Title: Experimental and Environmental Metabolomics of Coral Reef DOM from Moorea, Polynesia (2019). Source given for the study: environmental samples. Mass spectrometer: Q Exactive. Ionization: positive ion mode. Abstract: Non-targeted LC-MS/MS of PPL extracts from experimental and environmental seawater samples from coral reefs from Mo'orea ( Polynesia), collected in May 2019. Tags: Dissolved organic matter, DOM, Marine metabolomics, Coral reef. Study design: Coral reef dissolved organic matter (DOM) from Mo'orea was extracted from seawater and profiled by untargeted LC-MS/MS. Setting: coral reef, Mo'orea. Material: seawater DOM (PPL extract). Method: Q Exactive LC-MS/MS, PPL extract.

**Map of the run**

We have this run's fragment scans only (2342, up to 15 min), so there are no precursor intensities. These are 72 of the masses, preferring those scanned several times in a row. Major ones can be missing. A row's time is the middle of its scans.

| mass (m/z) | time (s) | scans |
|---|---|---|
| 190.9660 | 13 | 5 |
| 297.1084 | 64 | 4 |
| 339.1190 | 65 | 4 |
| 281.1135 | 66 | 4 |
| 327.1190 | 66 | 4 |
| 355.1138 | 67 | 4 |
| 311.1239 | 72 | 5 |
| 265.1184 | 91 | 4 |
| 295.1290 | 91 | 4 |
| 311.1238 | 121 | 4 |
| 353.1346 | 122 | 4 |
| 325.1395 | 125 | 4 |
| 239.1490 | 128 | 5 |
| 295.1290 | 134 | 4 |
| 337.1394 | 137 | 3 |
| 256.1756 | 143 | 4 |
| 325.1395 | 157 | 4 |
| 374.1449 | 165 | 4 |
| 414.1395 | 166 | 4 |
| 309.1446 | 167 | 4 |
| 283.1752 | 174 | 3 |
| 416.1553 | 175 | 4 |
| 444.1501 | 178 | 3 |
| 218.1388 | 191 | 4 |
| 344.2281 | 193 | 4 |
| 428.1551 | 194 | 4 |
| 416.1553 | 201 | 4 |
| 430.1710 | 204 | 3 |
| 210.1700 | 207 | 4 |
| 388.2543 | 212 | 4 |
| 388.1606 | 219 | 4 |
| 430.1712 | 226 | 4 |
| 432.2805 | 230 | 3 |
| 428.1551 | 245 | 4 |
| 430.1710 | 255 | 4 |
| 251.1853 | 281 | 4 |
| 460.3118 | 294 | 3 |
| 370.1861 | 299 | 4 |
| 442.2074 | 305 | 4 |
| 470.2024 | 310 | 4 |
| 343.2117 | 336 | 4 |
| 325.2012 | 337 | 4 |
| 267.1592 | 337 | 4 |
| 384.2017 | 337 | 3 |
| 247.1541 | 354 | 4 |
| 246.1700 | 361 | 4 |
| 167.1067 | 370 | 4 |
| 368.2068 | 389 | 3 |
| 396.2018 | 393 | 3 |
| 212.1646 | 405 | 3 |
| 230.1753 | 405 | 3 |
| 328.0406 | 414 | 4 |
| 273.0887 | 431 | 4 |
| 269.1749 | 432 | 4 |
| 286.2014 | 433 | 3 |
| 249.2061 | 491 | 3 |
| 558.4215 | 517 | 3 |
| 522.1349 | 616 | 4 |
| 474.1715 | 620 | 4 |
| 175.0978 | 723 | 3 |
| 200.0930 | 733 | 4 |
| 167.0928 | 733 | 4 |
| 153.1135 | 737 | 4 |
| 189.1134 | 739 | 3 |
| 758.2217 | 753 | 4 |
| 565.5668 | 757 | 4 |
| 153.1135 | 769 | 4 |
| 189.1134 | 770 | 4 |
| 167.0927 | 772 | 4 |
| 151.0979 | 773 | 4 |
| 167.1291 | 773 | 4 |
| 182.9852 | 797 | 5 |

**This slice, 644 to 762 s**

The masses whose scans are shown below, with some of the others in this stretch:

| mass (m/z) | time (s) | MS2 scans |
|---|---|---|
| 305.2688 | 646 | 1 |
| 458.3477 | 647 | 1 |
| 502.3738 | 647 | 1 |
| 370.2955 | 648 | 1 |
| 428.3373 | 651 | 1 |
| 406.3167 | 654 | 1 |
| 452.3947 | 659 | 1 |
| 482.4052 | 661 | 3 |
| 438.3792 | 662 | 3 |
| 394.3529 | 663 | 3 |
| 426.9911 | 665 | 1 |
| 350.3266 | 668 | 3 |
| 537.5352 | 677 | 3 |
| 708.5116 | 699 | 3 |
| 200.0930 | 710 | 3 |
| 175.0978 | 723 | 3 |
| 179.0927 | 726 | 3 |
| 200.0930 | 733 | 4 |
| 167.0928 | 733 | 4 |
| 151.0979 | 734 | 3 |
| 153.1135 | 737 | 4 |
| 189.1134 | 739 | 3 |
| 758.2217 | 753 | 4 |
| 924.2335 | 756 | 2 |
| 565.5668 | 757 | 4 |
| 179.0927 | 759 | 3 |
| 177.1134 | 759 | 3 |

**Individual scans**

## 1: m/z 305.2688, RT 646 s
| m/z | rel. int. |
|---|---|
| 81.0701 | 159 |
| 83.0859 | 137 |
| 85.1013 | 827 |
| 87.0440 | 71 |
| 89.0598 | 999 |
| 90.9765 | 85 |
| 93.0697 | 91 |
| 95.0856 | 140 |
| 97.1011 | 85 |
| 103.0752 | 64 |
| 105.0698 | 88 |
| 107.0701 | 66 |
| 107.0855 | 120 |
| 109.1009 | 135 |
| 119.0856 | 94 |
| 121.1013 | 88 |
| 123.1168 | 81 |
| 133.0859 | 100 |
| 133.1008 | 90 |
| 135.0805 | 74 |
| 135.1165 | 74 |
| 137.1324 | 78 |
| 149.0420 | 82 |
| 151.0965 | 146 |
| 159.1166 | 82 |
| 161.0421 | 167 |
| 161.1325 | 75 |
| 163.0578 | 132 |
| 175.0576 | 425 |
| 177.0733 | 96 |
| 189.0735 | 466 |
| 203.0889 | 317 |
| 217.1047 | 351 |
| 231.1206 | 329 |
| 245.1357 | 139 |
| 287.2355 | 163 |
Likely formula C17H36O4 ([M+H]+, ion C17H37O4+). Class: Organooxygen compounds.
Peak assignments:
- 81.0701 = C6H9+
- 83.0859 = C6H11+
- 85.1013 = C6H13+
- 87.0440 = C4H7O2+
- 93.0697 = C7H9+
- 95.0856 = C7H11+
- 97.1011 = C7H13+
- 103.0752 = C5H11O2+
- 105.0698 = C8H9+
- 107.0701 = C4H11O3+
- 107.0855 = C8H11+
- 109.1009 = C8H13+
- 119.0856 = C9H11+
- 121.1013 = C9H13+
- 123.1168 = C9H15+
- 133.1008 = C10H13+
- 135.1165 = C10H15+
- 137.1324 = C10H17+
- 151.0965 = C6H15O4+
- 161.1325 = C12H17+

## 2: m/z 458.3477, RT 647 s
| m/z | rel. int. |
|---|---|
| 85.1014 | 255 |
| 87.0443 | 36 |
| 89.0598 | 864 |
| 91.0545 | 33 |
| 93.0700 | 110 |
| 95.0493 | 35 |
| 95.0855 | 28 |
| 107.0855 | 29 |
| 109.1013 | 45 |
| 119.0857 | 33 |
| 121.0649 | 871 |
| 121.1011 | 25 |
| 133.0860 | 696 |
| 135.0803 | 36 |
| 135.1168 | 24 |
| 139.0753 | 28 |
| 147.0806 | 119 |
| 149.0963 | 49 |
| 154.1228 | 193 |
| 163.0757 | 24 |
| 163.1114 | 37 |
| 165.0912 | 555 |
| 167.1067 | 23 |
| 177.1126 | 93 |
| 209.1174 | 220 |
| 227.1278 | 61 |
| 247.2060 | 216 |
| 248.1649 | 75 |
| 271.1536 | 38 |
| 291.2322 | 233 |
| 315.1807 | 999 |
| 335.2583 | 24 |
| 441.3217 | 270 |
Composition C25H48NO6+; not identified further. Class: Benzene and substituted derivatives.
Peak assignments:
- 85.1014 = C6H13+
- 93.0700 = C7H9+
- 109.1013 = C8H13+
- 121.0649 = C8H9O+
- 147.0806 = C10H11O+
- 149.0963 = C10H13O+
- 154.1228 = C9H16NO+
- 165.0912 = C10H13O2+
- 209.1174 = C12H17O3+
- 227.1278 = C12H19O4+
- 247.2060 = C17H27O+
- 248.1649 = C15H22NO2+
- 315.1807 = C16H27O6+
- 441.3217 = C25H45O6+ loss of NH3

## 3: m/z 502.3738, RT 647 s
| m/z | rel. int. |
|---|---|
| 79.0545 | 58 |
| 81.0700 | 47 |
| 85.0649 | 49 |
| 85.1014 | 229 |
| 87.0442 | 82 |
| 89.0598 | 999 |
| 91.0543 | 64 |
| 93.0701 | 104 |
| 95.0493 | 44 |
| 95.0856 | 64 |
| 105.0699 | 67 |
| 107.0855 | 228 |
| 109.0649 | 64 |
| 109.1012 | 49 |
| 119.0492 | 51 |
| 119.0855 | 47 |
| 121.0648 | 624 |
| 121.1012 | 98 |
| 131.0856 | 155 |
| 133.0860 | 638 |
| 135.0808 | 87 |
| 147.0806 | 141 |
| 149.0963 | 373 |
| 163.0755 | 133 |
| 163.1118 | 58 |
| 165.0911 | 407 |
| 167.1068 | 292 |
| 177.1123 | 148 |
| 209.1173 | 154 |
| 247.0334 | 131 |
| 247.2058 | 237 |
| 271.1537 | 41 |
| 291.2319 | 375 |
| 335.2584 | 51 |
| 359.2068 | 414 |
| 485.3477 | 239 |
Composition C27H52NO7+; not identified further. Class: Benzene and substituted derivatives.
Peak assignments:
- 79.0545 = C6H7+
- 81.0700 = C6H9+
- 85.0649 = C5H9O+
- 85.1014 = C6H13+
- 87.0442 = C4H7O2+
- 91.0543 = C7H7+
- 93.0701 = C7H9+
- 95.0493 = C6H7O+
- 95.0856 = C7H11+
- 105.0699 = C8H9+
- 107.0855 = C8H11+
- 109.0649 = C7H9O+
- 109.1012 = C8H13+
- 119.0492 = C8H7O+
- 119.0855 = C9H11+
- 121.0648 = C8H9O+
- 121.1012 = C9H13+
- 131.0856 = C10H11+
- 135.0808 = C9H11O+
- 147.0806 = C10H11O+
- 149.0963 = C10H13O+
- 163.0755 = C10H11O2+
- 163.1118 = C11H15O+
- 165.0911 = C10H13O2+
- 167.1068 = C10H15O2+
- 209.1173 = C12H17O3+
- 247.2058 = C17H27O+
- 271.1537 = C14H23O5+
- 359.2068 = C18H31O7+
- 485.3477 = C27H49O7+ loss of NH3

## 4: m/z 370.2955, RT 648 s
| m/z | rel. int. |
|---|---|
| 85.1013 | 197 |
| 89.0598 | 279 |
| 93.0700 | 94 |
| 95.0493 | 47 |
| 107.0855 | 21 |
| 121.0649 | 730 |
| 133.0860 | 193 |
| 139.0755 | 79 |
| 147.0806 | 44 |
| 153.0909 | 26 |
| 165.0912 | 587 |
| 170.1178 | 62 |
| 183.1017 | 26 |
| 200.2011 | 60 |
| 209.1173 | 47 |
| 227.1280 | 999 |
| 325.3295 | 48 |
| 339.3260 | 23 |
Composition C21H40NO4+; not identified further. Class: Phenol ethers.
Peak assignments:
- 85.1013 = C6H13+
- 93.0700 = C7H9+
- 95.0493 = C6H7O+
- 121.0649 = C8H9O+
- 139.0755 = C8H11O2+
- 147.0806 = C10H11O+
- 165.0912 = C10H13O2+
- 170.1178 = C9H16NO2+
- 200.2011 = C12H26NO+
- 227.1280 = C12H19O4+

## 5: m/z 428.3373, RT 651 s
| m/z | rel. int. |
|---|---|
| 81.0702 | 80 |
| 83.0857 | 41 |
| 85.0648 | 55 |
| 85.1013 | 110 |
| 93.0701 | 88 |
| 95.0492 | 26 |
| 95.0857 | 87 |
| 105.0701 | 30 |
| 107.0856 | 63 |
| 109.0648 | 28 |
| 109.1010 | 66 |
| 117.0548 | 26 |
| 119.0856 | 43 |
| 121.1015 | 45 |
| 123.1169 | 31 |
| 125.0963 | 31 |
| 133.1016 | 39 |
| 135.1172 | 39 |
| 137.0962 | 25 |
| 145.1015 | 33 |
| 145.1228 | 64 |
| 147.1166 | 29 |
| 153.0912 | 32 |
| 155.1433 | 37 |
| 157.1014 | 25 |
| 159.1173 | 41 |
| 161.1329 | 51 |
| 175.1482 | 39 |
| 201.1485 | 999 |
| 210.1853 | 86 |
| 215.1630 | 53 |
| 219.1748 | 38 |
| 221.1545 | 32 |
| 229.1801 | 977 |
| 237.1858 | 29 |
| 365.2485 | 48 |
Ion formula probably C24H46NO5+.
Peak assignments:
- 81.0702 = C6H9+
- 83.0857 = C6H11+
- 85.0648 = C5H9O+
- 85.1013 = C6H13+
- 93.0701 = C7H9+
- 95.0857 = C7H11+
- 107.0856 = C8H11+
- 109.1010 = C8H13+
- 119.0856 = C9H11+
- 121.1015 = C9H13+
- 145.1228 = C8H17O2+
- 159.1173 = C12H15+
- 161.1329 = C12H17+
- 201.1485 = C11H21O3+
- 210.1853 = C13H24NO+
- 229.1801 = C13H25O3+

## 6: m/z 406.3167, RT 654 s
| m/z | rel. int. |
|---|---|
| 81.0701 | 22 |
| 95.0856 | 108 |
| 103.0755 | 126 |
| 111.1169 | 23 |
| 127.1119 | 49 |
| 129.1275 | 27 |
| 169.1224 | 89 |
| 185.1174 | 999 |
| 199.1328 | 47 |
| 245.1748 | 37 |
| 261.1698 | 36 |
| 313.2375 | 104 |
Likely formula C21H40O6 ([M+NH4]+, ion C21H44NO6+). Class: Fatty Acyls.
Peak assignments:
- 95.0856 = C7H11+
- 103.0755 = C5H11O2+
- 127.1119 = C8H15O+
- 169.1224 = C10H17O2+
- 185.1174 = C10H17O3+
- 199.1328 = C11H19O3+
- 313.2375 = C18H33O4+

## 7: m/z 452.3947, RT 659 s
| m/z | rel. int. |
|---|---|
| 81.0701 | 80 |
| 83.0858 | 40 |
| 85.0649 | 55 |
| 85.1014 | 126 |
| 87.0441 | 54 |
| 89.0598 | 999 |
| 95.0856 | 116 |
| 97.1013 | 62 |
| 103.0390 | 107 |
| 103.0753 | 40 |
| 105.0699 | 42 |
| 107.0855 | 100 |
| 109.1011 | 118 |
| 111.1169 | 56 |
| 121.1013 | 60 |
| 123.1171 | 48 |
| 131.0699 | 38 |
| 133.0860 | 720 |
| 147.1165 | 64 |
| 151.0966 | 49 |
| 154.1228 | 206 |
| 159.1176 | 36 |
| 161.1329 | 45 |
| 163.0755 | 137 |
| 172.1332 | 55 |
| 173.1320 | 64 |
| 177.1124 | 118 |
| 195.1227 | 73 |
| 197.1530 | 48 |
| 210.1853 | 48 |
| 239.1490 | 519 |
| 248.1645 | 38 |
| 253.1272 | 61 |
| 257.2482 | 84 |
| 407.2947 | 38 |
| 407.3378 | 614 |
Composition C24H54NO6+; not identified further. Class: Organooxygen compounds.
Peak assignments:
- 81.0701 = C6H9+
- 83.0858 = C6H11+
- 85.0649 = C5H9O+
- 85.1014 = C6H13+
- 87.0441 = C4H7O2+
- 95.0856 = C7H11+
- 97.1013 = C7H13+
- 103.0390 = C4H7O3+
- 105.0699 = C8H9+
- 107.0855 = C8H11+
- 109.1011 = C8H13+
- 111.1169 = C8H15+
- 121.1013 = C9H13+
- 123.1171 = C9H15+
- 147.1165 = C11H15+
- 151.0966 = C6H15O4+
- 154.1228 = C9H16NO+
- 161.1329 = C12H17+
- 172.1332 = C9H18NO2+
- 173.1320 = C13H17+
- 195.1227 = C8H19O5+
- 197.1530 = C12H21O2+
- 210.1853 = C13H24NO+
- 239.1490 = C10H23O6+
- 407.3378 = C22H47O6+ loss of C2H7N

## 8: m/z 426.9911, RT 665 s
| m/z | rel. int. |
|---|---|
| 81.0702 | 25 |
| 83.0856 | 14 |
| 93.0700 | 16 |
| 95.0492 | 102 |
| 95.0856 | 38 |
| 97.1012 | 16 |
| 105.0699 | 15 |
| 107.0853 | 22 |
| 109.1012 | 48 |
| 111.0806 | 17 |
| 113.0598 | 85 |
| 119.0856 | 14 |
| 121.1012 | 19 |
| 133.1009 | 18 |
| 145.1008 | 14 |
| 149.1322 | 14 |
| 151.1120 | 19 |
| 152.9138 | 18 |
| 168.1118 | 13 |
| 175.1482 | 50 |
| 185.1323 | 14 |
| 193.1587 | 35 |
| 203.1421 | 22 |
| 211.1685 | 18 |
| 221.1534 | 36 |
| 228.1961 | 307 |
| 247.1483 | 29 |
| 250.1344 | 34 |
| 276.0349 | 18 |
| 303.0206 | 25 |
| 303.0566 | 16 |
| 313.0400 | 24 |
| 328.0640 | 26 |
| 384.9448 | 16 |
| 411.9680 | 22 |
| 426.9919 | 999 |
Low-mass fragments fit 151.1120 C10H15O+, 133.1009 C10H13+, 121.1012 C9H13+, 113.0598 C6H9O2+, 111.0806 C7H11O+, 109.1012 C8H13+, 107.0853 C8H11+, 97.1012 C7H13+, 95.0856 C7H11+, 95.0492 C6H7O+, 93.0700 C7H9+, 81.0702 C6H9+. No formula scored well. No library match.

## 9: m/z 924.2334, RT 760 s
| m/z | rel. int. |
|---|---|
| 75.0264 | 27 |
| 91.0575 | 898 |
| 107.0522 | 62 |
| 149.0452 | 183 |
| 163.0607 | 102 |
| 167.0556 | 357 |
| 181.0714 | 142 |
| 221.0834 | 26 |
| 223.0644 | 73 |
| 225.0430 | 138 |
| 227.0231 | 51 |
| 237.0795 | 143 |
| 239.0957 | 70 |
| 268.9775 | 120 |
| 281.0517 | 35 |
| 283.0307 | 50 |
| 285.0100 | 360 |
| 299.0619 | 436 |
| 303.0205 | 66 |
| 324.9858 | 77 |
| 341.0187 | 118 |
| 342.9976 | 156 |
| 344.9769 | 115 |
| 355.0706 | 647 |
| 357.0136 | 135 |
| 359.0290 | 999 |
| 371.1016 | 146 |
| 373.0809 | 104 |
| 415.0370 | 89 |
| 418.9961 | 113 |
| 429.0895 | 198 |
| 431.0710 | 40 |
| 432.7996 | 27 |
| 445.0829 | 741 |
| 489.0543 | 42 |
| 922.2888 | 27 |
Likely siloxane background ion.

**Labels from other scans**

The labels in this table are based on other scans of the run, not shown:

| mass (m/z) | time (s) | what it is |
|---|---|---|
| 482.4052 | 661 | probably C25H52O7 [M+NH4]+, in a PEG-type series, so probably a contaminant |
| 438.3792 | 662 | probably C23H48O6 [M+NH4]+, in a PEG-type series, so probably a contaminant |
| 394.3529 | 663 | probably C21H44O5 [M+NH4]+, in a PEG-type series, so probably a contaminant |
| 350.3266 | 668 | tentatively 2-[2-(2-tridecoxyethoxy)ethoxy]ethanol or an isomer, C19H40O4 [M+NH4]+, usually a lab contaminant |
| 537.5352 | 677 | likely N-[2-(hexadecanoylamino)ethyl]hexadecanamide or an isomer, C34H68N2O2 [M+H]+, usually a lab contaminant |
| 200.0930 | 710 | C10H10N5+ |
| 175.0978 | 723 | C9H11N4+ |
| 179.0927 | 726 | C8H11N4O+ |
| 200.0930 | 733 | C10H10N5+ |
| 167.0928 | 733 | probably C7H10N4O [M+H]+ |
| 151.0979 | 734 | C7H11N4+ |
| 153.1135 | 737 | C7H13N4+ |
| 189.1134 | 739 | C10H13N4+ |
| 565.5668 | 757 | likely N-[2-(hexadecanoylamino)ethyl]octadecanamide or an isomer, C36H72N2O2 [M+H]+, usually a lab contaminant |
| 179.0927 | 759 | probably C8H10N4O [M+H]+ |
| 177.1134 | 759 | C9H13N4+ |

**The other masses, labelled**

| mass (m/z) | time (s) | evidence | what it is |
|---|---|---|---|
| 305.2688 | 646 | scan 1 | probably C17H36O4 [M+H]+ |
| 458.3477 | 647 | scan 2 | C25H48NO6+, in a PEG-type series, so probably a contaminant |
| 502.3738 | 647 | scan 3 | C27H52NO7+, in a PEG-type series, so probably a contaminant |
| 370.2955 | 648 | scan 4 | C21H40NO4+, in a PEG-type series, so probably a contaminant |
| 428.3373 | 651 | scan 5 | tentatively C24H46NO5+ |
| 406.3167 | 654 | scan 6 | probably C21H40O6 [M+NH4]+ |
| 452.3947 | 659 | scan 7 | C24H54NO6+, in a PEG-type series, so probably a contaminant |
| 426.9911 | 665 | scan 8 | not assigned |
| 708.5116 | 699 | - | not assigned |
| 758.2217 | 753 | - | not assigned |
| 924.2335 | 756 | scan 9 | probably a siloxane background ion |